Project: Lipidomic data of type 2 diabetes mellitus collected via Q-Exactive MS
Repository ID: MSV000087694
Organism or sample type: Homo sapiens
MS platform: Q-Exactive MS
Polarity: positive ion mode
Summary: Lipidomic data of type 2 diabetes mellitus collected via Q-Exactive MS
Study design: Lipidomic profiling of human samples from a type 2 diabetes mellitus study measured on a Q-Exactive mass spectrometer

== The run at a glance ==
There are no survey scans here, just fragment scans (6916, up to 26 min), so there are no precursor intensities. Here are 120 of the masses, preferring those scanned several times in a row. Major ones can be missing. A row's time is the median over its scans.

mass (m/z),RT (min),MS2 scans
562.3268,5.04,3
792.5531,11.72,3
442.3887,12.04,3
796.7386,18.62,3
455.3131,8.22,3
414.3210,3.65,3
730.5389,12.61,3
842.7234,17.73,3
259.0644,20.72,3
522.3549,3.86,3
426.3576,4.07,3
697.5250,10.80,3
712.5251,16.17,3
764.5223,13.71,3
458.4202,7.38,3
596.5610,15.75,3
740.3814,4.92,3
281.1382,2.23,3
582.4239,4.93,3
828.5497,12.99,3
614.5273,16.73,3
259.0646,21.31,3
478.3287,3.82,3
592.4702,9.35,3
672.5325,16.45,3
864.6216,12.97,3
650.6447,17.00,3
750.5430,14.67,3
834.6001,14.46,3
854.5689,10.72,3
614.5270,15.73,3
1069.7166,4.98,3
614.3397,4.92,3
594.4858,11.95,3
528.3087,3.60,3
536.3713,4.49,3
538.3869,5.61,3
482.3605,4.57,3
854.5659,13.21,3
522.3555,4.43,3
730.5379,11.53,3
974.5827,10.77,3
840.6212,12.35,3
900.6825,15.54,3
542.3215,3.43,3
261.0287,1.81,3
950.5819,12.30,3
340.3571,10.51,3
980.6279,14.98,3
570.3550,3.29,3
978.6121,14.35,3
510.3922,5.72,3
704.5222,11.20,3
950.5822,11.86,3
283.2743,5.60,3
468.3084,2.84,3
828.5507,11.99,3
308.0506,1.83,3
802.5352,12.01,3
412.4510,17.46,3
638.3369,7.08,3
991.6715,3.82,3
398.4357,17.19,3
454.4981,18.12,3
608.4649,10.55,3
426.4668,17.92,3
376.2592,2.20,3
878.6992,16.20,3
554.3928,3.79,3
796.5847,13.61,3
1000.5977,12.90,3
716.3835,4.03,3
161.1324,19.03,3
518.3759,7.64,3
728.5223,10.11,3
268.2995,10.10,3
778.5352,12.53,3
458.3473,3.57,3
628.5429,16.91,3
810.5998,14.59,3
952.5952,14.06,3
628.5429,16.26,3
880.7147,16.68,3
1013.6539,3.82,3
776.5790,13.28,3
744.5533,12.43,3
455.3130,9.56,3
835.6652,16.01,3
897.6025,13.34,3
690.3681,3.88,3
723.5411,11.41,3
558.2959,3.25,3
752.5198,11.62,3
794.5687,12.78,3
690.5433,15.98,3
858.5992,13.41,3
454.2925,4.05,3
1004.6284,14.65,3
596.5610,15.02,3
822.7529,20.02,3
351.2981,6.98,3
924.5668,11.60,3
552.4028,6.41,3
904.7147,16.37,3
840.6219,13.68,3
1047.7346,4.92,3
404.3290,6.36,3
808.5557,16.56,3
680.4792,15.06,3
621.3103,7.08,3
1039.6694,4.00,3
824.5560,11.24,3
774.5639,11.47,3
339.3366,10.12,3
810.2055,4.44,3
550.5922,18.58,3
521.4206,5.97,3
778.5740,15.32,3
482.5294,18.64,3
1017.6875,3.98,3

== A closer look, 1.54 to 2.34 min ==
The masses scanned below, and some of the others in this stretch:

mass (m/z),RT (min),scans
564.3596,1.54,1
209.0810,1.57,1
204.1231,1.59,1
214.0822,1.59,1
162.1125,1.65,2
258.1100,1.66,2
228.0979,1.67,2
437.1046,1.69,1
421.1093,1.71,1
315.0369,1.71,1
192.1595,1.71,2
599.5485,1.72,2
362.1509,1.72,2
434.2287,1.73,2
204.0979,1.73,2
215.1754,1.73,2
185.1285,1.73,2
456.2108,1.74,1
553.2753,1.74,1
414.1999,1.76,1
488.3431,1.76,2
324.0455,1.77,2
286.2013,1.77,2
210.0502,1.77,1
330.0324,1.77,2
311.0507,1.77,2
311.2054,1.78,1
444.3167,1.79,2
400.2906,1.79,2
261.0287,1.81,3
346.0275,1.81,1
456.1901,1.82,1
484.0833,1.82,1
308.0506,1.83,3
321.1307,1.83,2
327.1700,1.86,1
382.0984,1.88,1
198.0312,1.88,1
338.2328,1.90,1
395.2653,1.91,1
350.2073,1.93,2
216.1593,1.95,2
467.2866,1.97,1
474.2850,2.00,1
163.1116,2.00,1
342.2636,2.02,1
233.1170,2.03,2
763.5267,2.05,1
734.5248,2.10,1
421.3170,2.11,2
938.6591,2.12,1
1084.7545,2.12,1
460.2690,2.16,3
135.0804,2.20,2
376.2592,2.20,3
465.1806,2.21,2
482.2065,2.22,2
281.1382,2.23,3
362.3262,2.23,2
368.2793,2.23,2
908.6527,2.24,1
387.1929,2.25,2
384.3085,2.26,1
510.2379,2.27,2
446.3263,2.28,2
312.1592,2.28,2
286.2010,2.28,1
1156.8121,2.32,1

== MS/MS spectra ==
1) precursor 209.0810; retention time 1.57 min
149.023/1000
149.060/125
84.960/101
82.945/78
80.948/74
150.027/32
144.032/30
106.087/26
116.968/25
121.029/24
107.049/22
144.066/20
Best ion formula, uncertain: C11H13O4+. The call may need more than this one scan.
Annotated peaks:
m/z 149.060 C9H9O2+ (loss of C2H4O2)
m/z 149.023 C8H5O3+ (loss of C3H8O)
Candidates for C11H12O4 [M+H]+, with the chance of each:
2-propoxycarbonylbenzoic acid, CCCOC(=O)c1ccccc1C(=O)O, p=15%
not listed, p=85%

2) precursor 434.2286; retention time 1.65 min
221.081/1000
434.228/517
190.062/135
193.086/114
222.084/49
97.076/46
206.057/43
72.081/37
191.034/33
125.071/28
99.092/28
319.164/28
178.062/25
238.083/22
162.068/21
Tentatively COc1cc(C=CC(=O)N2CC[N+]([O-])(CC(=O)N3CCCC3)CC2)cc(OC)c1OC or a related isomer (C22H31N3O6, [M+H]+). Class: Cinnamic acids and derivatives.
Annotated peaks:
m/z 434.228 C22H32N3O6+ precursor
m/z 206.057 C9H8N3O3+
m/z 193.086 C11H13O3+
m/z 190.062 C9H8N3O2+
m/z 97.076 C5H9N2+
Candidates for C22H31N3O6 [M+H]+, with the chance of each:
COc1cc(C=CC(=O)N2CC[N+]([O-])(CC(=O)N3CCCC3)CC2)cc(OC)c1OC, p=36%
COc1cc(C=CC(=O)N2CCN(CC(=O)N3CCOCC3)CC2)cc(OC)c1OC (in silico), p=5%
not listed, p=59%

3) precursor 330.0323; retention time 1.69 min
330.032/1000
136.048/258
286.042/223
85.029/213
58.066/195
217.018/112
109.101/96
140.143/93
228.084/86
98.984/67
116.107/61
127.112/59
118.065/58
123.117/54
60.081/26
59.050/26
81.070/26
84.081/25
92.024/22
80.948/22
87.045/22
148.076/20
The ion is C15H14ClNNaO2S+. This ion alone may not settle the call.

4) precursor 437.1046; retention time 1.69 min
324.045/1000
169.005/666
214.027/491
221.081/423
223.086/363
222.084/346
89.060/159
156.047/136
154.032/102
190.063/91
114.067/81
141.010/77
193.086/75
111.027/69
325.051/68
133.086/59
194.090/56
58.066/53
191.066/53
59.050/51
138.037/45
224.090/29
Small ions: 133.086 C6H13O3+, 114.067 C4H8N3O+, 89.060 C4H9O2+. Often a marker: 89.060 (polyethylene glycol unit); isomers are possible.

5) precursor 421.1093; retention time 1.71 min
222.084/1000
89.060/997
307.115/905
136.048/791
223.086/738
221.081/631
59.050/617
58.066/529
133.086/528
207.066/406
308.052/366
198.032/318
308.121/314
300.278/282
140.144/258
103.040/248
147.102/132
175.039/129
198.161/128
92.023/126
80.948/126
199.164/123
Small ions: 147.102 C7H15O3+, 140.144 C9H18N+, 133.086 C6H13O3+, 103.040 C4H7O3+, 89.060 C4H9O2+. Often a marker: 133.086 (polyethylene glycol unit), 89.060 (polyethylene glycol unit); isomers are possible.

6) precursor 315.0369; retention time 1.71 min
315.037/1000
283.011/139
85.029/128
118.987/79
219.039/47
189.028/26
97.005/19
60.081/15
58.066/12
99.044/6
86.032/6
Likely formula C7H18O8P2 ([M+Na]+, ion C7H18NaO8P2+).
Annotated peaks:
m/z 315.037 C7H18NaO8P2+ precursor
m/z 189.028 C5H11NaO4P+
m/z 118.987 CH5NaO3P+
m/z 85.029 C4H5O2+

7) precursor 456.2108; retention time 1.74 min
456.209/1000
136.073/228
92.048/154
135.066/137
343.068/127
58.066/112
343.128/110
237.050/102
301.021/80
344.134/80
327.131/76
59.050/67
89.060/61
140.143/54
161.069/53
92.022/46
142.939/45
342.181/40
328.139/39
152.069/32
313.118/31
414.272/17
Comes out with scan 2, and together they fit one molecule, C22H31N3O6, as [M+H]+ there and [M+Na]+ here. Tentatively COc1cc(C=CC(=O)N2CC[N+]([O-])(CC(=O)N3CCCC3)CC2)cc(OC)c1OC or a related isomer (C22H31N3O6, [M+Na]+). This ion alone may not settle the call.
Annotated peaks:
m/z 456.209 C22H31N3NaO6+ precursor
m/z 343.128 C16H20N2NaO5+
m/z 342.181 C17H25N3NaO3+
m/z 237.050 C8H10N2NaO5+
m/z 161.069 C7H10N2NaO+
m/z 152.069 C6H11NNaO2+
m/z 140.143 C9H18N+
m/z 136.073 C6H11NNaO+
m/z 135.066 C5H11O4+
m/z 92.048 C4H7NNa+
m/z 59.050 C3H7O+
m/z 58.066 C3H8N+

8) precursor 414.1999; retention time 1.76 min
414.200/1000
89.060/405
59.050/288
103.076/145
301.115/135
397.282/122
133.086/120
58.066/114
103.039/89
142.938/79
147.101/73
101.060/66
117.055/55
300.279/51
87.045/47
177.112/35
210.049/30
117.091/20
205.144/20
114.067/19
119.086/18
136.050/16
Small ions: 117.091 C6H13O2+, 117.055 C5H9O3+, 103.076 C5H11O2+, 103.039 C4H7O3+, 101.060 C5H9O2+, 89.060 C4H9O2+, 87.045 C4H7O2+. Often a marker: 89.060 (polyethylene glycol unit); isomers are possible.

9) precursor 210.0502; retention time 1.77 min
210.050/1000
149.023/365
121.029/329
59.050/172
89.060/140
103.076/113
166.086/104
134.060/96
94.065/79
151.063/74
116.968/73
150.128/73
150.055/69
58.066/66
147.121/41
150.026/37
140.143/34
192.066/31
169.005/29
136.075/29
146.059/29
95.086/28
Small ions: 89.060 C4H9O2+. Often a marker: 89.060 (polyethylene glycol unit); isomers are possible.

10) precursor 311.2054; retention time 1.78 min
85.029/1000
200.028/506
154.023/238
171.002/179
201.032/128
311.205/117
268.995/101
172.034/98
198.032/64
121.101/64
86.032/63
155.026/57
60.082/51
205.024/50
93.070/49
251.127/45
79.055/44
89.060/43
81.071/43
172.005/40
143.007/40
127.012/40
Small ions: 121.101 C9H13+, 85.029 C4H5O2+. Often a marker: 85.029 (the acylcarnitine marker); isomers are possible.

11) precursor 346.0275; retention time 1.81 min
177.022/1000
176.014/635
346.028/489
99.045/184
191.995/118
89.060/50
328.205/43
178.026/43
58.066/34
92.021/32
Small ions: 99.045 C5H7O2+.

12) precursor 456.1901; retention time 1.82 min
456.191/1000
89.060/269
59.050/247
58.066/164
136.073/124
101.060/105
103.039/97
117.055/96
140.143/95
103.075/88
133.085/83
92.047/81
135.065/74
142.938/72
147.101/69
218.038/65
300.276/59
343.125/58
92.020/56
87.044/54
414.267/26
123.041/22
Small ions: 117.055 C5H9O3+, 103.075 C5H11O2+, 103.039 C4H7O3+, 101.060 C5H9O2+, 89.060 C4H9O2+, 87.044 C4H7O2+. Often a marker: 89.060 (polyethylene glycol unit); isomers are possible.

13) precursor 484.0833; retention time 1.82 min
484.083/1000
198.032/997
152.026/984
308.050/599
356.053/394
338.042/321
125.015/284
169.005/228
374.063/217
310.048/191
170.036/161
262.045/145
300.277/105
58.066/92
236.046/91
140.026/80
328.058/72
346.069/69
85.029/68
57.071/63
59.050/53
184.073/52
Tentatively O=C(O)C1OC(OC(=O)C(c2ccccc2Cl)N2CCc3sccc3C2)C(O)C(O)C1O or a related isomer (C21H22ClNO8S, [M+H]+). Class: Organooxygen compounds.
Annotated peaks:
m/z 484.083 C21H23ClNO8S+ precursor
m/z 374.063 C19H17ClNO3S+
m/z 346.069 C14H17ClNO7+
m/z 310.048 C14H13ClNO5+
m/z 308.050 C18H12O3S+•
m/z 262.045 C14H13ClNS+
m/z 198.032 C9H9ClNO2+
m/z 170.036 C8H9ClNO+
m/z 169.005 C8H6ClO2+
m/z 152.026 C8H7ClN+
m/z 140.026 C7H7ClN+
m/z 125.015 C7H6Cl+
m/z 85.029 C4H5O2+
m/z 59.050 C3H7O+
m/z 58.066 C3H8N+
m/z 57.071 C4H9+

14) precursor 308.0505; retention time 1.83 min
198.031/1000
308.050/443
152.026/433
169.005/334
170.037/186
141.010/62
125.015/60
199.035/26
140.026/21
[M+H]+, C15H14ClNO2S, O=C(O)C(c1ccccc1Cl)N1CCc2sccc2C1, Clopidogrel carboxylic acid [level 2]. Class: Organic acids and derivatives > Carboxylic acids and derivatives.
Annotated peaks:
m/z 308.050 C15H15ClNO2S+ precursor
m/z 198.031 C9H9ClNO2+
m/z 170.037 C8H9ClNO+
m/z 169.005 C8H6ClO2+ (*C(C(=O)O)c1ccccc1Cl)
m/z 152.026 C8H7ClN+
m/z 141.010 C7H6ClO+
m/z 140.026 C7H7ClN+
m/z 125.015 C7H6Cl+ chlorobenzyl

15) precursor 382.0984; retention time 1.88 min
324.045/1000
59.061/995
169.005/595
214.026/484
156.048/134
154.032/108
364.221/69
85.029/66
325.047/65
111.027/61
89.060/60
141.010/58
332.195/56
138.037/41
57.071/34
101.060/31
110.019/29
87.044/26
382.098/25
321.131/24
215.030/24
Small ions: 89.060 C4H9O2+, 85.029 C4H5O2+.

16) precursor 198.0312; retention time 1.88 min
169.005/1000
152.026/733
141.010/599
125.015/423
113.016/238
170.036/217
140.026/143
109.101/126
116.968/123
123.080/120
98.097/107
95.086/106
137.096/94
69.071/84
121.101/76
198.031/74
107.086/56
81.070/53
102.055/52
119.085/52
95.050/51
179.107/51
Likely formula C9H8ClNO2 ([M+H]+, ion C9H9ClNO2+).
Annotated peaks:
m/z 198.031 C9H9ClNO2+ precursor
m/z 170.036 C8H9ClNO+ (loss of CO)
m/z 169.005 C8H6ClO2+ (loss of CH3N)
m/z 152.026 C8H7ClN+ (loss of CH2O2)
m/z 141.010 C7H6ClO+ (loss of C2H3NO)
m/z 140.026 C7H7ClN+ (loss of C2H2O2)
m/z 125.015 C7H6Cl+ (loss of C2H3NO2)
m/z 113.016 C6H6Cl+ (loss of C3H3NO2)
m/z 95.050 C6H7O+
m/z 81.070 C6H9+

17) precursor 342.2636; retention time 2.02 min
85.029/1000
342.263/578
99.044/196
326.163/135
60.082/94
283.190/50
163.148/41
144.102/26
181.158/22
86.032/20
Fragments are those of a acylcarnitine. Mass fits CAR 12:1, C19H35NO4, as [M+H]+.
Annotated peaks:
m/z 342.263 C19H36NO4+ precursor
m/z 163.148 C12H19+
m/z 99.044 C5H7O2+
m/z 85.029 C4H5O2+
m/z 60.082 C3H10N+

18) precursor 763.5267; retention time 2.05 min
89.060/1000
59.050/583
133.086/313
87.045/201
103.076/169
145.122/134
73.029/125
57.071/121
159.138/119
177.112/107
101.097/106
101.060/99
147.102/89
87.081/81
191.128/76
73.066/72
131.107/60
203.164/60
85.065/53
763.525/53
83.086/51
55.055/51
Small ions: 159.138 C9H19O2+, 147.102 C7H15O3+, 145.122 C8H17O2+, 133.086 C6H13O3+, 131.107 C7H15O2+, 103.076 C5H11O2+, 101.097 C6H13O+, 101.060 C5H9O2+, 89.060 C4H9O2+, 87.081 C5H11O+, 87.045 C4H7O2+, 85.065 C5H9O+, 83.086 C6H11+, 73.029 C3H5O2+. Often a marker: 133.086 (polyethylene glycol unit), 89.060 (polyethylene glycol unit); isomers are possible.

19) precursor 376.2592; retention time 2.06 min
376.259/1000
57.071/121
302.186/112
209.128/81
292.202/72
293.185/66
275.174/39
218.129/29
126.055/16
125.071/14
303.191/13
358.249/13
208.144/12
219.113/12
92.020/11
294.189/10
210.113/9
[M+H]+ of C21H33N3O3, probably CC(C)(C)C(=O)Nc1cc(NC(=O)C(C)(C)C)cc(NC(=O)C(C)(C)C)c1.

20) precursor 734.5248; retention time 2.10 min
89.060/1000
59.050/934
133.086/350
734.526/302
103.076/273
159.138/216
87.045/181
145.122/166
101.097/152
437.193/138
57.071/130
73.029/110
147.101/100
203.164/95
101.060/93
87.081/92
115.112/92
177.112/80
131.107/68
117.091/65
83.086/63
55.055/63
Likely formula C35H72O14 ([M+NH4]+, ion C35H76NO14+). Class: Organooxygen compounds.
Annotated peaks:
m/z 734.526 C35H76NO14+ precursor
m/z 203.164 C11H23O3+
m/z 177.112 C8H17O4+
m/z 159.138 C9H19O2+
m/z 147.101 C7H15O3+
m/z 145.122 C8H17O2+
m/z 133.086 C6H13O3+
m/z 131.107 C7H15O2+
m/z 117.091 C6H13O2+
m/z 115.112 C7H15O+
m/z 103.076 C5H11O2+
m/z 101.097 C6H13O+
m/z 101.060 C5H9O2+
m/z 89.060 C4H9O2+
m/z 87.081 C5H11O+
m/z 87.045 C4H7O2+
m/z 83.086 C6H11+
m/z 73.029 C3H5O2+
m/z 59.050 C3H7O+
m/z 57.071 C4H9+
m/z 55.055 C4H7+

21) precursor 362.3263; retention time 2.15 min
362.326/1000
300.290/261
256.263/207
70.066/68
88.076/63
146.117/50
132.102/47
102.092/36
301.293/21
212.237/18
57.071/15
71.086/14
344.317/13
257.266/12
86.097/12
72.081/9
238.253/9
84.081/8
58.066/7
The ion is C20H44NO4+.

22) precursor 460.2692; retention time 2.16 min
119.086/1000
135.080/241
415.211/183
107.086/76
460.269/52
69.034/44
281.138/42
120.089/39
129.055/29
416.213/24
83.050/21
Small ions: 135.080 C9H11O+, 119.086 C9H11+, 107.086 C8H11+.

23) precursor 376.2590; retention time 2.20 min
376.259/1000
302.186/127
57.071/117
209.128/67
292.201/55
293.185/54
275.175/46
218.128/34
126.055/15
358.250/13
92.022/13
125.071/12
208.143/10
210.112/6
The ion is C21H34N3O3+.

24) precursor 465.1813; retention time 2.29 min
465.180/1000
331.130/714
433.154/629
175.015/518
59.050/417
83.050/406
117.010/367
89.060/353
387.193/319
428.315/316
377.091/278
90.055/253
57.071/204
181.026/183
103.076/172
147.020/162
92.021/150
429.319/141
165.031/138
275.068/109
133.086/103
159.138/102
Small ions: 159.138 C9H19O2+, 133.086 C6H13O3+, 103.076 C5H11O2+, 90.055 C3H8NO2+, 89.060 C4H9O2+, 83.050 C5H7O+. Often a marker: 89.060 (polyethylene glycol unit); isomers are possible.

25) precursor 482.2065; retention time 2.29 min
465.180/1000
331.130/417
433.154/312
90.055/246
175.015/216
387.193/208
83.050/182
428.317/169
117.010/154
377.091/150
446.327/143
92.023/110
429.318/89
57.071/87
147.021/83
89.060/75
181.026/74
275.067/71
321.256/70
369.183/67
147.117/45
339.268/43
Best ion formula, uncertain: C20H38NO8P2+. A better scan would help confirm this.

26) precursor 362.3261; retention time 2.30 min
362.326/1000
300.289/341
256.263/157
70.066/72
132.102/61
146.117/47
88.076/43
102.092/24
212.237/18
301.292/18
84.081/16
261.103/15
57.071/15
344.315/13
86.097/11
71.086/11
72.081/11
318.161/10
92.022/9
The ion is C20H44NO4+.

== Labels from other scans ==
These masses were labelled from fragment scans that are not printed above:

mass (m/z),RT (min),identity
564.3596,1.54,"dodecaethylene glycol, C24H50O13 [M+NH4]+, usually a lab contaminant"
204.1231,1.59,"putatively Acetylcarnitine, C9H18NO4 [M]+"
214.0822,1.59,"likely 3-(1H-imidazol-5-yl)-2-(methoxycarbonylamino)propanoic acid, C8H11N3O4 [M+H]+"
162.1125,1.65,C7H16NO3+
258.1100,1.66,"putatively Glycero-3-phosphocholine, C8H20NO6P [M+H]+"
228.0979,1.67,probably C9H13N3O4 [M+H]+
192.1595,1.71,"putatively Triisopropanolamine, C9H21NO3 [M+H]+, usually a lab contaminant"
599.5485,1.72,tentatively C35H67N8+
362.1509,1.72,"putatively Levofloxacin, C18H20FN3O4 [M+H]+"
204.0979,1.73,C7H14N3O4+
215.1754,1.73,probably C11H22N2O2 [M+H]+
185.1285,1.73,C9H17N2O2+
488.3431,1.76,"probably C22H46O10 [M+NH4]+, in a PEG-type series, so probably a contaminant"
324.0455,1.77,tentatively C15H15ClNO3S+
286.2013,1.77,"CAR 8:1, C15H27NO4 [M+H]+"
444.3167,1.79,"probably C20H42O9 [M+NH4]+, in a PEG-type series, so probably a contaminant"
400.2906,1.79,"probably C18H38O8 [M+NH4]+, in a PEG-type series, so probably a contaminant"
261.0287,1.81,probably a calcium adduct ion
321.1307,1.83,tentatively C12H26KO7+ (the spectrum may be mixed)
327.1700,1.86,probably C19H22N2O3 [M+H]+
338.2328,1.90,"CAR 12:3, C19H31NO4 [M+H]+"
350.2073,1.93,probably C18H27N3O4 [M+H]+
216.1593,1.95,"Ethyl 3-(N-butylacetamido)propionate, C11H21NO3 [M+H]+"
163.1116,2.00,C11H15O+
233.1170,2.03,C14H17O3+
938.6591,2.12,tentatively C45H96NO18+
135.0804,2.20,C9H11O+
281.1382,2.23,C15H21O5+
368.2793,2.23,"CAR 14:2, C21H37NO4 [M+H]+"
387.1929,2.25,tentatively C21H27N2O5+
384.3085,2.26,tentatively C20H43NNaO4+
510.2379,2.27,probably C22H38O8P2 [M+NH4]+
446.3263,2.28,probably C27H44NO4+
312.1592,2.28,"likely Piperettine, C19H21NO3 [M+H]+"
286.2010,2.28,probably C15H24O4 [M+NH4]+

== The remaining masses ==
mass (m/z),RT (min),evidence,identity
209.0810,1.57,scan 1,tentatively C11H13O4+
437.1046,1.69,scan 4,no label
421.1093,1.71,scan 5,no label
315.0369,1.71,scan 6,probably C7H18O8P2 [M+Na]+
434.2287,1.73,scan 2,"tentatively COc1cc(C=CC(=O)N2CC[N+]([O-])(CC(=O)N3CCCC3)CC2)cc(OC)c1OC or an isomer, C22H31N3O6 [M+H]+"
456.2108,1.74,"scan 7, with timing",probably [M+Na]+ of the molecule that gives 434.2287 (C22H31N3O6)
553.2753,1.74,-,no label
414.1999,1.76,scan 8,no label
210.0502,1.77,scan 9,no label
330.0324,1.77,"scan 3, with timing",probably [M+Na]+ of the molecule that gives 308.0506 (putatively Clopidogrel carboxylic acid)
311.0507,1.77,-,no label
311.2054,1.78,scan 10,no label
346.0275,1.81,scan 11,no label
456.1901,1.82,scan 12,no label
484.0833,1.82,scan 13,"tentatively O=C(O)C1OC(OC(=O)C(c2ccccc2Cl)N2CCc3sccc3C2)C(O)C(O)C1O or an isomer, C21H22ClNO8S [M+H]+"
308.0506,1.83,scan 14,"putatively Clopidogrel carboxylic acid, C15H14ClNO2S [M+H]+"
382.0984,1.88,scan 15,no label
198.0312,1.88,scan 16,probably C9H8ClNO2 [M+H]+
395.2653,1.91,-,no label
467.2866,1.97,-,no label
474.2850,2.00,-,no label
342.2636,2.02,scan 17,"CAR 12:1, C19H35NO4 [M+H]+"
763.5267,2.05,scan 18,no label
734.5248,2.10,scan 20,probably C35H72O14 [M+NH4]+
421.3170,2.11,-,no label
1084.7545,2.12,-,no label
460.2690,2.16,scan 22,no label
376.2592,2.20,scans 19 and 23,"likely CC(C)(C)C(=O)Nc1cc(NC(=O)C(C)(C)C)cc(NC(=O)C(C)(C)C)c1, C21H33N3O3 [M+H]+, usually a lab contaminant"
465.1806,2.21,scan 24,no label
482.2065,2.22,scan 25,tentatively C20H38NO8P2+
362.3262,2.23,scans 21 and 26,probably C20H44NO4+
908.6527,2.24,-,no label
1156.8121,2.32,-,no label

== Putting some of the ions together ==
- At 1.73 min, 2 masses probably come from one molecule, tentatively COc1cc(C=CC(=O)N2CC[N+]([O-])(CC(=O)N3CCCC3)CC2)cc(OC)c1OC or an isomer (C22H31N3O6): 434.2287 [M+H]+ and 456.2108 [M+Na]+.
- At 1.83 min, 2 masses probably come from one molecule, putatively Clopidogrel carboxylic acid (C15H14ClNO2S): 308.0506 [M+H]+ and 330.0324 [M+Na]+.